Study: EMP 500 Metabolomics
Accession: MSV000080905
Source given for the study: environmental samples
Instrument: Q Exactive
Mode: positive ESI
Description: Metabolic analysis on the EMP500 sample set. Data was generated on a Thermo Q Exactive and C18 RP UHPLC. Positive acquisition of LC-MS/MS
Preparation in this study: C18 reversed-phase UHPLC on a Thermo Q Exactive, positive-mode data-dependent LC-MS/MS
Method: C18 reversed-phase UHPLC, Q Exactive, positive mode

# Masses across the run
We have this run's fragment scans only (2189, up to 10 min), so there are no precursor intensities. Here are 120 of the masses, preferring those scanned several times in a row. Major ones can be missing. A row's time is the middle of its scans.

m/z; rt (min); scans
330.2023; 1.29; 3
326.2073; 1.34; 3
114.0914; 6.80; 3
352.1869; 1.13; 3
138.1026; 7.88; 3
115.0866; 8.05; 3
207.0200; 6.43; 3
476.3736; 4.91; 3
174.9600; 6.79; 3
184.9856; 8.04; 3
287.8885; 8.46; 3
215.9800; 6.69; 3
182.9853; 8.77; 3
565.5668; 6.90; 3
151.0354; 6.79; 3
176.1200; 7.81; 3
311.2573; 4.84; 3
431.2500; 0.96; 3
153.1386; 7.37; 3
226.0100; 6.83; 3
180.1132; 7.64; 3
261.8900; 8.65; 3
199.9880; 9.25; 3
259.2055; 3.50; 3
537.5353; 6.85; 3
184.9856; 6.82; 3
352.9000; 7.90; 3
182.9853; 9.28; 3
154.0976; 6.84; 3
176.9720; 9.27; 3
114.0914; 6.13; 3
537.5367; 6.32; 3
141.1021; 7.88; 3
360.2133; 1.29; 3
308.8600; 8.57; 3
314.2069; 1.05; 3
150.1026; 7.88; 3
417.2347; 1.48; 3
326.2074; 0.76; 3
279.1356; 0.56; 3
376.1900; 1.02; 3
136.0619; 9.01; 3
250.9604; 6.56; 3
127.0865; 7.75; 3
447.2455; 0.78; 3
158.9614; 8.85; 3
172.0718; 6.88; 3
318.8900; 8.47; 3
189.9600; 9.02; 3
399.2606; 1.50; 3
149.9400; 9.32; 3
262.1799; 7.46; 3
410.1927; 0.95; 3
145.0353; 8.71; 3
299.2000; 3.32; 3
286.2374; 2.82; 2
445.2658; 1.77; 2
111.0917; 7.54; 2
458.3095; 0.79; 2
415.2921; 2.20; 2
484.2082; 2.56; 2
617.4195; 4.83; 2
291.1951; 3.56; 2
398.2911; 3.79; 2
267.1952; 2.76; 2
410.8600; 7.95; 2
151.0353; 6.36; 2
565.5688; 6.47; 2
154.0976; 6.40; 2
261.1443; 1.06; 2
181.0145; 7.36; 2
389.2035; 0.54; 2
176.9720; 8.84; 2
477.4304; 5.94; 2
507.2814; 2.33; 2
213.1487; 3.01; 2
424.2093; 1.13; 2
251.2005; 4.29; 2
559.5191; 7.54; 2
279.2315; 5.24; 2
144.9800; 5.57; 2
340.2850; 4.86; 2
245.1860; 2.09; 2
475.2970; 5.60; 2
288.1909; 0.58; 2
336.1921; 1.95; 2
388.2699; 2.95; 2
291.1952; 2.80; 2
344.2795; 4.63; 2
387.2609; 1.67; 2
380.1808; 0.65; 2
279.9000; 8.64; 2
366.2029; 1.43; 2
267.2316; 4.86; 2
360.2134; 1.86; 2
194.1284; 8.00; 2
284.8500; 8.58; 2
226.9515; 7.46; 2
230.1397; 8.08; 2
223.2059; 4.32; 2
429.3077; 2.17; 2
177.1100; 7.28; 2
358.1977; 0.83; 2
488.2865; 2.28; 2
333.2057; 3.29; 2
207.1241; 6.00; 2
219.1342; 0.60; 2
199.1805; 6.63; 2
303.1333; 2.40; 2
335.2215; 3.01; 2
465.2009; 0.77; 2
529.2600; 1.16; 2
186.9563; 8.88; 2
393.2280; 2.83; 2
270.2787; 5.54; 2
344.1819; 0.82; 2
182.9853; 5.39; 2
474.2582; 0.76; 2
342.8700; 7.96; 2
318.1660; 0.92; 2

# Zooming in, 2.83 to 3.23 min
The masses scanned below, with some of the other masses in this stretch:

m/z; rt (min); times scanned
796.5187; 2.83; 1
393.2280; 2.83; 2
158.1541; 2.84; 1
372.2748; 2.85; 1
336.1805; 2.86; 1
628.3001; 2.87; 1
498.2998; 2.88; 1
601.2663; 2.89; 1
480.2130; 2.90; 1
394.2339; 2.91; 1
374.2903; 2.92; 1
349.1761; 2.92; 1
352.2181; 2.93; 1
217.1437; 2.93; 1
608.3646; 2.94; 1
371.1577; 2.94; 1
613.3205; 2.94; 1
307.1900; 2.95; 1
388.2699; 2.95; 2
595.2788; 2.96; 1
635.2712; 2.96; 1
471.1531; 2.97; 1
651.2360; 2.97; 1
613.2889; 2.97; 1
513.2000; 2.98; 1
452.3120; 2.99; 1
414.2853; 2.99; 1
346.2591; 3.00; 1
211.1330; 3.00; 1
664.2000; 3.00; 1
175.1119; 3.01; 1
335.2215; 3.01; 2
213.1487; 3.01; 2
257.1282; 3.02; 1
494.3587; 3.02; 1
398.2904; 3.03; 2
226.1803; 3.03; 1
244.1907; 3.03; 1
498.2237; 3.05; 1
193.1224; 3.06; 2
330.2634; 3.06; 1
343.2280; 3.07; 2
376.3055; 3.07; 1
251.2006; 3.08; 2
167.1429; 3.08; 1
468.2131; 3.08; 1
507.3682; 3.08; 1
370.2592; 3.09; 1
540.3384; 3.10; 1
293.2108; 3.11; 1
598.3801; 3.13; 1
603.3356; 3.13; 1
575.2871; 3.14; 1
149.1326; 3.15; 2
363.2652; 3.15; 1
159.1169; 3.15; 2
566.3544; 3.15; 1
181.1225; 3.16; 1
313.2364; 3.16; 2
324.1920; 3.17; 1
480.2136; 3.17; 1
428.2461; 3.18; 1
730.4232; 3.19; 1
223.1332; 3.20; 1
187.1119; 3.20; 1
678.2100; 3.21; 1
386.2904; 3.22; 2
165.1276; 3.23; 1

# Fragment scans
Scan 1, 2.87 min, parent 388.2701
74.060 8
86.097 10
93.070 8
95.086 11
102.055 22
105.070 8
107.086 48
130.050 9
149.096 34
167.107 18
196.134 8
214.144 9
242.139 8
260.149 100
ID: Best ion formula, uncertain: C20H38NO6+. A better scan would help confirm this. Confidence 0.79.
Peak assignments: 74.060: C3H8NO+; 86.097: C5H12N+; 93.070: C7H9+; 95.086: C7H11+; 102.055: C4H8NO2+; 105.070: C8H9+; 107.086: C8H11+; 130.050: C5H8NO3+; 149.096: C10H13O+; 167.107: C10H15O2+; 196.134: C11H18NO2+; 214.144: C11H20NO3+; 242.139: C12H20NO4+; 260.149: C12H22NO5+

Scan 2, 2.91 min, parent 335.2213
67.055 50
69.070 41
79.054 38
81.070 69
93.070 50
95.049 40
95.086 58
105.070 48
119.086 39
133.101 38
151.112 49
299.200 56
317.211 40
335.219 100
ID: Losses from the precursor: H2O to 317.211, 2 H2O to 299.200. Fragments with one fitting formula: 133.101 C10H13+, 119.086 C9H11+, 105.070 C8H9+, 95.086 C7H11+, 93.070 C7H9+, 81.070 C6H9+, 79.054 C6H7+, 69.070 C5H9+, 67.055 C5H7+. No confident formula. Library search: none.

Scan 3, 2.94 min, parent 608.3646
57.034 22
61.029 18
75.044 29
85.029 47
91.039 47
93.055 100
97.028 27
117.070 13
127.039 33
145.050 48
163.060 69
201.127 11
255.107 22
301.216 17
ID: Fragments with one fitting formula: 117.070 C9H9+, 93.055 C3H9O3+, 91.039 C3H7O3+, 85.029 C4H5O2+, 75.044 C3H7O2+, 61.029 C2H5O2+, 57.034 C3H5O+. No confident formula. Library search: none.

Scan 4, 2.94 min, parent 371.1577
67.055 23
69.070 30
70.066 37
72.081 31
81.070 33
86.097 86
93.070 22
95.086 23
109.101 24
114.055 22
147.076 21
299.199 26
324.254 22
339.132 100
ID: Ion C18H24N2NaO5+, likely [M+Na]+ of C18H24N2O5; structure open. This ion alone may not settle the call. Confidence 0.87.
Peak assignments: 67.055: C5H7+; 69.070: C5H9+; 70.066: C4H8N+; 72.081: C4H10N+; 81.070: C6H9+; 86.097: C5H12N+; 93.070: C7H9+; 95.086: C7H11+; 109.101: C8H13+; 114.055: C5H8NO2+; 147.076: C5H11N2O3+; 339.132: C17H20N2NaO4+

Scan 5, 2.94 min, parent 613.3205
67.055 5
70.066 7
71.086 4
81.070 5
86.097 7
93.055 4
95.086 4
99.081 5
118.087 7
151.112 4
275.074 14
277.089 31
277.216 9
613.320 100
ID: Fragments with one fitting formula: 118.087 C5H12NO2+, 95.086 C7H11+, 93.055 C3H9O3+, 86.097 C5H12N+, 81.070 C6H9+, 71.086 C5H11+, 70.066 C4H8N+, 67.055 C5H7+. No confident formula. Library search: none.

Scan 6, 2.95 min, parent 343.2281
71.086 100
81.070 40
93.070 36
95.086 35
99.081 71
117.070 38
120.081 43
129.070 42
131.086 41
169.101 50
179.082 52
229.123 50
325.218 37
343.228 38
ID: Losses from the precursor: H2O to 325.218. Fragments with one fitting formula: 169.101 C13H13+, 131.086 C10H11+, 129.070 C10H9+, 120.081 C8H10N+, 117.070 C9H9+, 95.086 C7H11+, 93.070 C7H9+, 81.070 C6H9+, 71.086 C5H11+. No confident formula. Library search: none.

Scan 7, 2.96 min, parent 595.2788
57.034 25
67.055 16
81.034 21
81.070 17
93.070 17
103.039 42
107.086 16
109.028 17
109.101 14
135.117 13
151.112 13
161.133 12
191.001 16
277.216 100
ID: Fragments with one fitting formula: 161.133 C12H17+, 135.117 C10H15+, 109.101 C8H13+, 107.086 C8H11+, 103.039 C4H7O3+, 93.070 C7H9+, 81.070 C6H9+, 67.055 C5H7+, 57.034 C3H5O+. Tentative formulas, best first: C27H47O12S+, score 0.29. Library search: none.

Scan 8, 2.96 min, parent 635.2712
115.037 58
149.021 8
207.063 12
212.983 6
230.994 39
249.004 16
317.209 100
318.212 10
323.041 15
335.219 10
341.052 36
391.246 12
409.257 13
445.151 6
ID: Best ion formula, uncertain: C33H39N4O9+. A better scan would help confirm this. Confidence 0.67.
Peak assignments: 207.063: C9H9N3O3+•; 317.209: C15H29N2O5+; 341.052: C15H9N4O6+

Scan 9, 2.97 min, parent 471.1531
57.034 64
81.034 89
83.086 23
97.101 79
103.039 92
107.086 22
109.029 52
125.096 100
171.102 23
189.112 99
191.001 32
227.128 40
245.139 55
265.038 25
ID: Fragments with one fitting formula: 107.086 C8H11+, 103.039 C4H7O3+, 97.101 C7H13+, 83.086 C6H11+, 57.034 C3H5O+. No confident formula. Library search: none.

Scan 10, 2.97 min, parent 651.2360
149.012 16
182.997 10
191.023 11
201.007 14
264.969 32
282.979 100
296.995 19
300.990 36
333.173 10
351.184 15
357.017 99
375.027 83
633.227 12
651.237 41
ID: Losses from the precursor: H2O to 633.227. No confident formula. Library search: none.

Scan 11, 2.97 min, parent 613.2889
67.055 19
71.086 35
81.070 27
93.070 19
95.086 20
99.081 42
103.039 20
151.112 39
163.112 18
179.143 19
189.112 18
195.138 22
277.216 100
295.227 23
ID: Fragments with one fitting formula: 103.039 C4H7O3+, 95.086 C7H11+, 93.070 C7H9+, 81.070 C6H9+, 71.086 C5H11+, 67.055 C5H7+. No confident formula. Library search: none.

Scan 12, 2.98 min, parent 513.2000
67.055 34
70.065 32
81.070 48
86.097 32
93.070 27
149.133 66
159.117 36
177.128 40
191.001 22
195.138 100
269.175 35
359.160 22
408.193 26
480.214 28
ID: Fragments with one fitting formula: 159.117 C12H15+, 149.133 C11H17+, 93.070 C7H9+, 86.097 C5H12N+, 81.070 C6H9+, 70.065 C4H8N+, 67.055 C5H7+. No confident formula. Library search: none.

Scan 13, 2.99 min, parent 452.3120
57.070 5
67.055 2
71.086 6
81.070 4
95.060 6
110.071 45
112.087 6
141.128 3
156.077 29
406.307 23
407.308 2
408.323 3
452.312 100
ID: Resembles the [M+H]+ spectrum of FA 18:2 amide of histidine (m/z 418.3064); the precursor differs by +H2O2. Formula C24H41N3O5, [M+H]+. The scaffold is a hypothesis.
Peak assignments: 81.070: C6H9+; 95.060: C5H7N2+; 110.071: C5H8N3+; 112.087: C5H10N3+; 156.077: C6H10N3O2+; 406.307: C23H40N3O3+; 452.312: precursor

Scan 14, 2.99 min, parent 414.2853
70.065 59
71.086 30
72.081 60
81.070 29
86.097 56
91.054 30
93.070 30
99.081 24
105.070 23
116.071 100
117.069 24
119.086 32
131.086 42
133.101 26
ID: Best ion formula, uncertain: C22H40NO6+. Confidence 0.57.
Peak assignments: 70.065: C4H8N+; 71.086: C5H11+; 72.081: C4H10N+; 81.070: C6H9+; 86.097: C5H12N+; 91.054: C7H7+; 93.070: C7H9+; 99.081: C6H11O+; 105.070: C8H9+; 116.071: C5H10NO2+; 117.069: C9H9+; 119.086: C9H11+; 131.086: C10H11+; 133.101: C10H13+

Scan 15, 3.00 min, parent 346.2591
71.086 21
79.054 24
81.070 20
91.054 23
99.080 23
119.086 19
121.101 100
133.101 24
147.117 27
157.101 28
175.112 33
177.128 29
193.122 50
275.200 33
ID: Ion C18H36NO5+, likely [M+NH4]+ of C18H32O5; structure open. Confidence 0.97.
Peak assignments: 71.086: C5H11+; 79.054: C6H7+; 81.070: C6H9+; 91.054: C7H7+; 99.080: C6H11O+; 119.086: C9H11+; 121.101: C9H13+; 133.101: C10H13+; 147.117: C11H15+; 157.101: C12H13+; 175.112: C12H15O+; 177.128: C12H17O+; 275.200: C18H27O2+

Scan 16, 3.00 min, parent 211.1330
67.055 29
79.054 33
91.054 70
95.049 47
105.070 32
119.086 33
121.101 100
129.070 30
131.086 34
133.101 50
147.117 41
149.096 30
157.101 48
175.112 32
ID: Ion C12H19O3+, likely [M+H]+ of C12H18O3; structure open. Confidence 0.72.
Peak assignments: 67.055: C5H7+; 79.054: C6H7+; 91.054: C7H7+; 95.049: C6H7O+; 105.070: C8H9+; 119.086: C9H11+; 121.101: C9H13+; 129.070: C10H9+; 131.086: C10H11+; 133.101: C10H13+; 147.117: C11H15+; 149.096: C10H13O+; 157.101: C12H13+; 175.112: C12H15O+

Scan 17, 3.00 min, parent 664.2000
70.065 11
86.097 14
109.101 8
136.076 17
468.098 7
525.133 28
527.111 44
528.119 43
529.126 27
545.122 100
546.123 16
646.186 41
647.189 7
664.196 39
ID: Fragments with one fitting formula: 109.101 C8H13+, 86.097 C5H12N+, 70.065 C4H8N+. Tentative formulas, best first: C41H30NO8+, score 0.13. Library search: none.

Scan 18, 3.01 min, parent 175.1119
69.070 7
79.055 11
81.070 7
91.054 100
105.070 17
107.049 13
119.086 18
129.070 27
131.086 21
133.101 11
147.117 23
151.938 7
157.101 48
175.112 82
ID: Comes out with scan 16, and the two masses fit one molecule, C12H18O3, as [M+H]+ there and [M+H-2H2O]+ here. That would make the ion C12H15O+.
Peak assignments: 69.070: C5H9+; 79.055: C6H7+; 81.070: C6H9+; 91.054: C7H7+; 105.070: C8H9+; 107.049: C7H7O+; 119.086: C9H11+; 129.070: C10H9+; 131.086: C10H11+; 133.101: C10H13+; 147.117: C11H15+; 157.101: C12H13+; 175.112: precursor

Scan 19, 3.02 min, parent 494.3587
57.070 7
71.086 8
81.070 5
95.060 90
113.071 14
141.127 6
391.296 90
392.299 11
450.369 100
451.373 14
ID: Losses from the precursor: CO2 to 450.369. Fragments with one fitting formula: 113.071 C5H9N2O+, 95.060 C5H7N2+, 81.070 C6H9+, 71.086 C5H11+, 57.070 C4H9+. Tentative formulas, best first: C27H48N3O5+, score 0.15. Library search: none.

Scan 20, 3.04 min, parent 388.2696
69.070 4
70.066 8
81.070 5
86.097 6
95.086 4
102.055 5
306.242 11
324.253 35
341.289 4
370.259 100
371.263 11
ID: Best ion formula, uncertain: C20H38NO6+. Confidence 0.76.
Peak assignments: 69.070: C5H9+; 70.066: C4H8N+; 81.070: C6H9+; 86.097: C5H12N+; 95.086: C7H11+; 102.055: C4H8NO2+; 306.242: C19H32NO2+; 324.253: C19H34NO3+; 370.259: C20H36NO5+

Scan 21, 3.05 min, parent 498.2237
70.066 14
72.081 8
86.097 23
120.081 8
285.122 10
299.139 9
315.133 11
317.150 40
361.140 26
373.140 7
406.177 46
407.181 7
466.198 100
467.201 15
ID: Ion C26H32N3O7+, likely [M+H]+ of C26H31N3O7; structure open. Confidence 0.95.
Peak assignments: 70.066: C4H8N+; 72.081: C4H10N+; 86.097: C5H12N+; 120.081: C8H10N+; 285.122: C16H17N2O3+; 299.139: C17H19N2O3+; 315.133: C17H19N2O4+; 317.150: C17H21N2O4+; 361.140: C18H21N2O6+; 373.140: C19H21N2O6+; 406.177: C23H24N3O4+; 466.198: C25H28N3O6+

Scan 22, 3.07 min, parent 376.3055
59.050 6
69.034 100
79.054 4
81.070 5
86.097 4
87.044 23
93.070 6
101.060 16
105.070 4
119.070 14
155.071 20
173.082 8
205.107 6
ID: Ion C20H42NO5+, likely [M+NH4]+ of C20H38O5; structure open. Confidence 0.79.
Peak assignments: 59.050: C3H7O+; 69.034: C4H5O+; 79.054: C6H7+; 81.070: C6H9+; 87.044: C4H7O2+; 93.070: C7H9+; 101.060: C5H9O2+; 105.070: C8H9+; 119.070: C5H11O3+; 155.071: C8H11O3+; 173.082: C8H13O4+; 205.107: C9H17O5+

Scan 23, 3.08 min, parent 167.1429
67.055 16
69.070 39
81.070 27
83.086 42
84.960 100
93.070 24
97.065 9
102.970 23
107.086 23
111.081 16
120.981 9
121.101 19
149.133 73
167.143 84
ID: Composition C11H19O+; not identified further. Confidence 1.00.
Peak assignments: 67.055: C5H7+; 69.070: C5H9+; 81.070: C6H9+; 83.086: C6H11+; 93.070: C7H9+; 97.065: C6H9O+; 107.086: C8H11+; 111.081: C7H11O+; 121.101: C9H13+; 149.133: C11H17+; 167.143: precursor

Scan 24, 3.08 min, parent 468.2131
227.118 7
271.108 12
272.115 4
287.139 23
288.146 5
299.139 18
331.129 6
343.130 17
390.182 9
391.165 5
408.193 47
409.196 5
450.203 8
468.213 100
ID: Ion C25H30N3O6+, likely [M+H]+ of C25H29N3O6; structure open. Confidence 0.98. Class: Tetrapyrroles and derivatives.
Ranked candidates for C25H29N3O6 [M+H]+: CCC1=C(C)C(=Cc2[nH]c(C=C3NC(=O)C(C)=C3CCC(=O)O)c(CCC(=O)O)c2C)NC1=O (in silico) 10%; CCC1=C(C)C(=O)NC1=Cc1[nH]c(C=C2NC(=O)C(C)=C2CCC(=O)O)c(CCC(=O)O)c1C (in silico) 3%; not listed 87%
Peak assignments: 227.118: C14H15N2O+; 271.108: C15H15N2O3+; 272.115: C12H18NO6+; 287.139: C16H19N2O3+; 288.146: C13H22NO6+; 299.139: C17H19N2O3+; 331.129: C17H19N2O5+; 343.130: C18H19N2O5+; 390.182: C23H24N3O3+; 391.165: C23H23N2O4+; 408.193: C23H26N3O4+; 450.203: C25H28N3O5+; 468.213: precursor

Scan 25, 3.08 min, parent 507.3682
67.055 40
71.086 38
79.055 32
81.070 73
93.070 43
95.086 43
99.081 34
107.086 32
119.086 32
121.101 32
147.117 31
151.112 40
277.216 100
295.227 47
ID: Level 4: C30H51O6+.
Peak assignments: 67.055: C5H7+; 71.086: C5H11+; 79.055: C6H7+; 81.070: C6H9+; 93.070: C7H9+; 95.086: C7H11+; 99.081: C6H11O+; 107.086: C8H11+; 119.086: C9H11+; 121.101: C9H13+; 147.117: C11H15+; 151.112: C10H15O+; 277.216: C18H29O2+; 295.227: C18H31O3+

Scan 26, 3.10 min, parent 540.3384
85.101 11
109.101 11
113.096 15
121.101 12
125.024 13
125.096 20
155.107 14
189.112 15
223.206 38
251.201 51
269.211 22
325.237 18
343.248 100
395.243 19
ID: Fragments with one fitting formula: 121.101 C9H13+, 109.101 C8H13+, 85.101 C6H13+. Tentative formulas, best first: C25H50NO11+, score 0.47; C29H50NO6S+, score 0.11. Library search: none.

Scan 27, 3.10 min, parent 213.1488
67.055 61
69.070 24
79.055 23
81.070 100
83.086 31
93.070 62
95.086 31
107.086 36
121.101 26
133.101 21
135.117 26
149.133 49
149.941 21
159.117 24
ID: Formula only (level 4): ion C12H21O3+; adduct uncertain.
Peak assignments: 67.055: C5H7+; 69.070: C5H9+; 79.055: C6H7+; 81.070: C6H9+; 83.086: C6H11+; 93.070: C7H9+; 95.086: C7H11+; 107.086: C8H11+; 121.101: C9H13+; 133.101: C10H13+; 135.117: C10H15+; 149.133: C11H17+; 159.117: C12H15+

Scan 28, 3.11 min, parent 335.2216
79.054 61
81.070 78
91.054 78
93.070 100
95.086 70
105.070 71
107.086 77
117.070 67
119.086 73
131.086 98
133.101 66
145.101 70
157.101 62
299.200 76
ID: 7-hydroxy-1,4a-dimethyl-9-oxo-7-propan-2-yl-2,3,4,4b,5,6,10,10a-octahydrophenanthrene-1-carboxylic acid, C20H30O4, [M+H]+, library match (level 2). SMILES CC(C)C1(O)C=C2C(=O)CC3C(C)(C(=O)O)CCCC3(C)C2CC1. (Lipids and lipid-like molecules / Prenol lipids).
Peak assignments: 79.054: C6H7+; 81.070: C6H9+; 91.054: C7H7+; 93.070: C7H9+; 95.086: C7H11+; 105.070: C8H9+; 107.086: C8H11+; 117.070: C9H9+; 119.086: C9H11+; 131.086: C10H11+; 133.101: C10H13+; 145.101: C11H13+; 157.101: C12H13+

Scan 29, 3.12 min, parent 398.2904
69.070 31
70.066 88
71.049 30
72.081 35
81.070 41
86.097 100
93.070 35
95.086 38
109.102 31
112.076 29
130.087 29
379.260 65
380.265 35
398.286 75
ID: Fragments with one fitting formula: 130.087 C6H12NO2+, 109.102 C8H13+, 95.086 C7H11+, 93.070 C7H9+, 86.097 C5H12N+, 81.070 C6H9+, 72.081 C4H10N+, 70.066 C4H8N+, 69.070 C5H9+. No confident formula. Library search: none.

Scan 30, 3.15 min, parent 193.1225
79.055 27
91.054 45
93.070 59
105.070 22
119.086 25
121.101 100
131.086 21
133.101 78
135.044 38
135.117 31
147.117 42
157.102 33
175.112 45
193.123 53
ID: Comes out with scan 16, and the two masses fit one molecule, C12H18O3, as [M+H]+ there and [M+H-H2O]+ here. That would make the ion C12H17O2+.
Peak assignments: 79.055: C6H7+; 91.054: C7H7+; 93.070: C7H9+; 105.070: C8H9+; 119.086: C9H11+; 121.101: C9H13+; 131.086: C10H11+; 133.101: C10H13+; 135.044: C8H7O2+; 135.117: C10H15+; 147.117: C11H15+; 157.102: C12H13+; 175.112: C12H15O+; 193.123: precursor

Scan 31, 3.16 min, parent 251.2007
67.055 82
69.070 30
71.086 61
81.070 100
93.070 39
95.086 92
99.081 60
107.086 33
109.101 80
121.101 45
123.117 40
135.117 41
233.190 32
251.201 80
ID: Precursor ion composition C16H27O2+; no structure assigned.
Peak assignments: 67.055: C5H7+; 69.070: C5H9+; 71.086: C5H11+; 81.070: C6H9+; 93.070: C7H9+; 95.086: C7H11+; 99.081: C6H11O+; 107.086: C8H11+; 109.101: C8H13+; 121.101: C9H13+; 123.117: C9H15+; 135.117: C10H15+; 233.190: C16H25O+; 251.201: precursor

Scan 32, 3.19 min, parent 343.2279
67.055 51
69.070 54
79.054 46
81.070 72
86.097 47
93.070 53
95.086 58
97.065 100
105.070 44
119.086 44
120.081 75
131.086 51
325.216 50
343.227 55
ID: Fragments with one fitting formula: 131.086 C10H11+, 120.081 C8H10N+, 119.086 C9H11+, 105.070 C8H9+, 95.086 C7H11+, 93.070 C7H9+, 86.097 C5H12N+, 81.070 C6H9+, 79.054 C6H7+, 69.070 C5H9+, 67.055 C5H7+. No confident formula. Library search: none.

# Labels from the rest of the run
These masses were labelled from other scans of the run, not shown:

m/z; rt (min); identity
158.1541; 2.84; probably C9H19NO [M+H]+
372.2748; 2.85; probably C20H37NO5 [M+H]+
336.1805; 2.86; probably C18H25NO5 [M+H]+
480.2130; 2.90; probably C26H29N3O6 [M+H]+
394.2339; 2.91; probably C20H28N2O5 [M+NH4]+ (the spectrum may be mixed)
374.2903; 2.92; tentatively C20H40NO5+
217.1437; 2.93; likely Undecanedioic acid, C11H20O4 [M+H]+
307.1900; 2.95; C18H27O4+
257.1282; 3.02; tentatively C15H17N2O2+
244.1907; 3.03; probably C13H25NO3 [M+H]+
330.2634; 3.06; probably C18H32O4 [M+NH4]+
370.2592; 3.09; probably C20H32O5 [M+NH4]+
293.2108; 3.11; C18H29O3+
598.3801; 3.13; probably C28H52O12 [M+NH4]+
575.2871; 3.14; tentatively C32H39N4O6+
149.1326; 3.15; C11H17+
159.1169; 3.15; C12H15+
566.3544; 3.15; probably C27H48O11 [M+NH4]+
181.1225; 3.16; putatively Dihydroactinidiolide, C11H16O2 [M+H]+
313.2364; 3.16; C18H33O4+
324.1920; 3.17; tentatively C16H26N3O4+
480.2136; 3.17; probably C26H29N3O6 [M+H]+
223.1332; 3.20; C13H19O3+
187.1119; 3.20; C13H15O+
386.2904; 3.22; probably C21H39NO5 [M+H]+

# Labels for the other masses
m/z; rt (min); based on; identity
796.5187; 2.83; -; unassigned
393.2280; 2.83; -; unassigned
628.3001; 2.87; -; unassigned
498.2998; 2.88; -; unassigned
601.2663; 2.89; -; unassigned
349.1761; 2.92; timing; probably [M+H]+ of the molecule that gives 371.1577 (C18H24N2O5)
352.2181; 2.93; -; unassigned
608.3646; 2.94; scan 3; unassigned
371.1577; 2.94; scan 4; probably C18H24N2O5 [M+Na]+
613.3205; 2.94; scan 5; unassigned
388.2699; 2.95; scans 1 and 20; tentatively C20H38NO6+
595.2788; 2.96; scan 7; unassigned
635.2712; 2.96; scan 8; tentatively C33H39N4O9+
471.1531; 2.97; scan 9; unassigned
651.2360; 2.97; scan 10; unassigned
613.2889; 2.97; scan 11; unassigned
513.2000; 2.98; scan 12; unassigned
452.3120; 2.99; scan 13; probably C24H41N3O5 [M+H]+
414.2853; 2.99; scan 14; tentatively C22H40NO6+
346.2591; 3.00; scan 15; probably C18H32O5 [M+NH4]+
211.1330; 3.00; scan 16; probably C12H18O3 [M+H]+
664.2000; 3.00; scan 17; unassigned
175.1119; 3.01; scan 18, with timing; probably [M+H-2H2O]+ of the molecule that gives 211.1330 (C12H18O3)
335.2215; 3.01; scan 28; putatively 7-hydroxy-1,4a-dimethyl-9-oxo-7-propan-2-yl-2,3,4,4b,5,6,10,10a-octahydrophenanthrene-1-carboxylic acid, C20H30O4 [M+H]+
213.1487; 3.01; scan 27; C12H21O3+
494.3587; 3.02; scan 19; unassigned
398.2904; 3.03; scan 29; unassigned
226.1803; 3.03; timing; probably [M+H-H2O]+ of the molecule that gives 244.1907 (C13H25NO3)
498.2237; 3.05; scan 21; probably C26H31N3O7 [M+H]+
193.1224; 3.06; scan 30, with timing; probably [M+H-H2O]+ of the molecule that gives 211.1330 (C12H18O3)
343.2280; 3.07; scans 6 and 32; unassigned
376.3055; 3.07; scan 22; probably C20H38O5 [M+NH4]+
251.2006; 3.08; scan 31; C16H27O2+
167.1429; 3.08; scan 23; C11H19O+
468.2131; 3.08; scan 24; probably C25H29N3O6 [M+H]+
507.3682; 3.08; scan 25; C30H51O6+
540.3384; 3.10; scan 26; unassigned
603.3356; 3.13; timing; probably [M+Na]+ of the molecule that gives 598.3801 (C28H52O12)
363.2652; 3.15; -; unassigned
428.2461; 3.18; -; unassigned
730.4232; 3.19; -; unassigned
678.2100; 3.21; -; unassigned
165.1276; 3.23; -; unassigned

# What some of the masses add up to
- At 2.94 min, 2 masses probably come from one molecule, C18H24N2O5: 371.1577 [M+Na]+ and 349.1761 [M+H]+.
- At 3.00 min, 3 masses probably come from one molecule, C12H18O3: 211.1330 [M+H]+, 193.1224 [M+H-H2O]+ and 175.1119 [M+H-2H2O]+.
- At 3.03 min, 2 masses probably come from one molecule, C13H25NO3: 244.1907 [M+H]+ and 226.1803 [M+H-H2O]+.
- At 3.13 min, 2 masses probably come from one molecule, C28H52O12: 598.3801 [M+NH4]+ and 603.3356 [M+Na]+.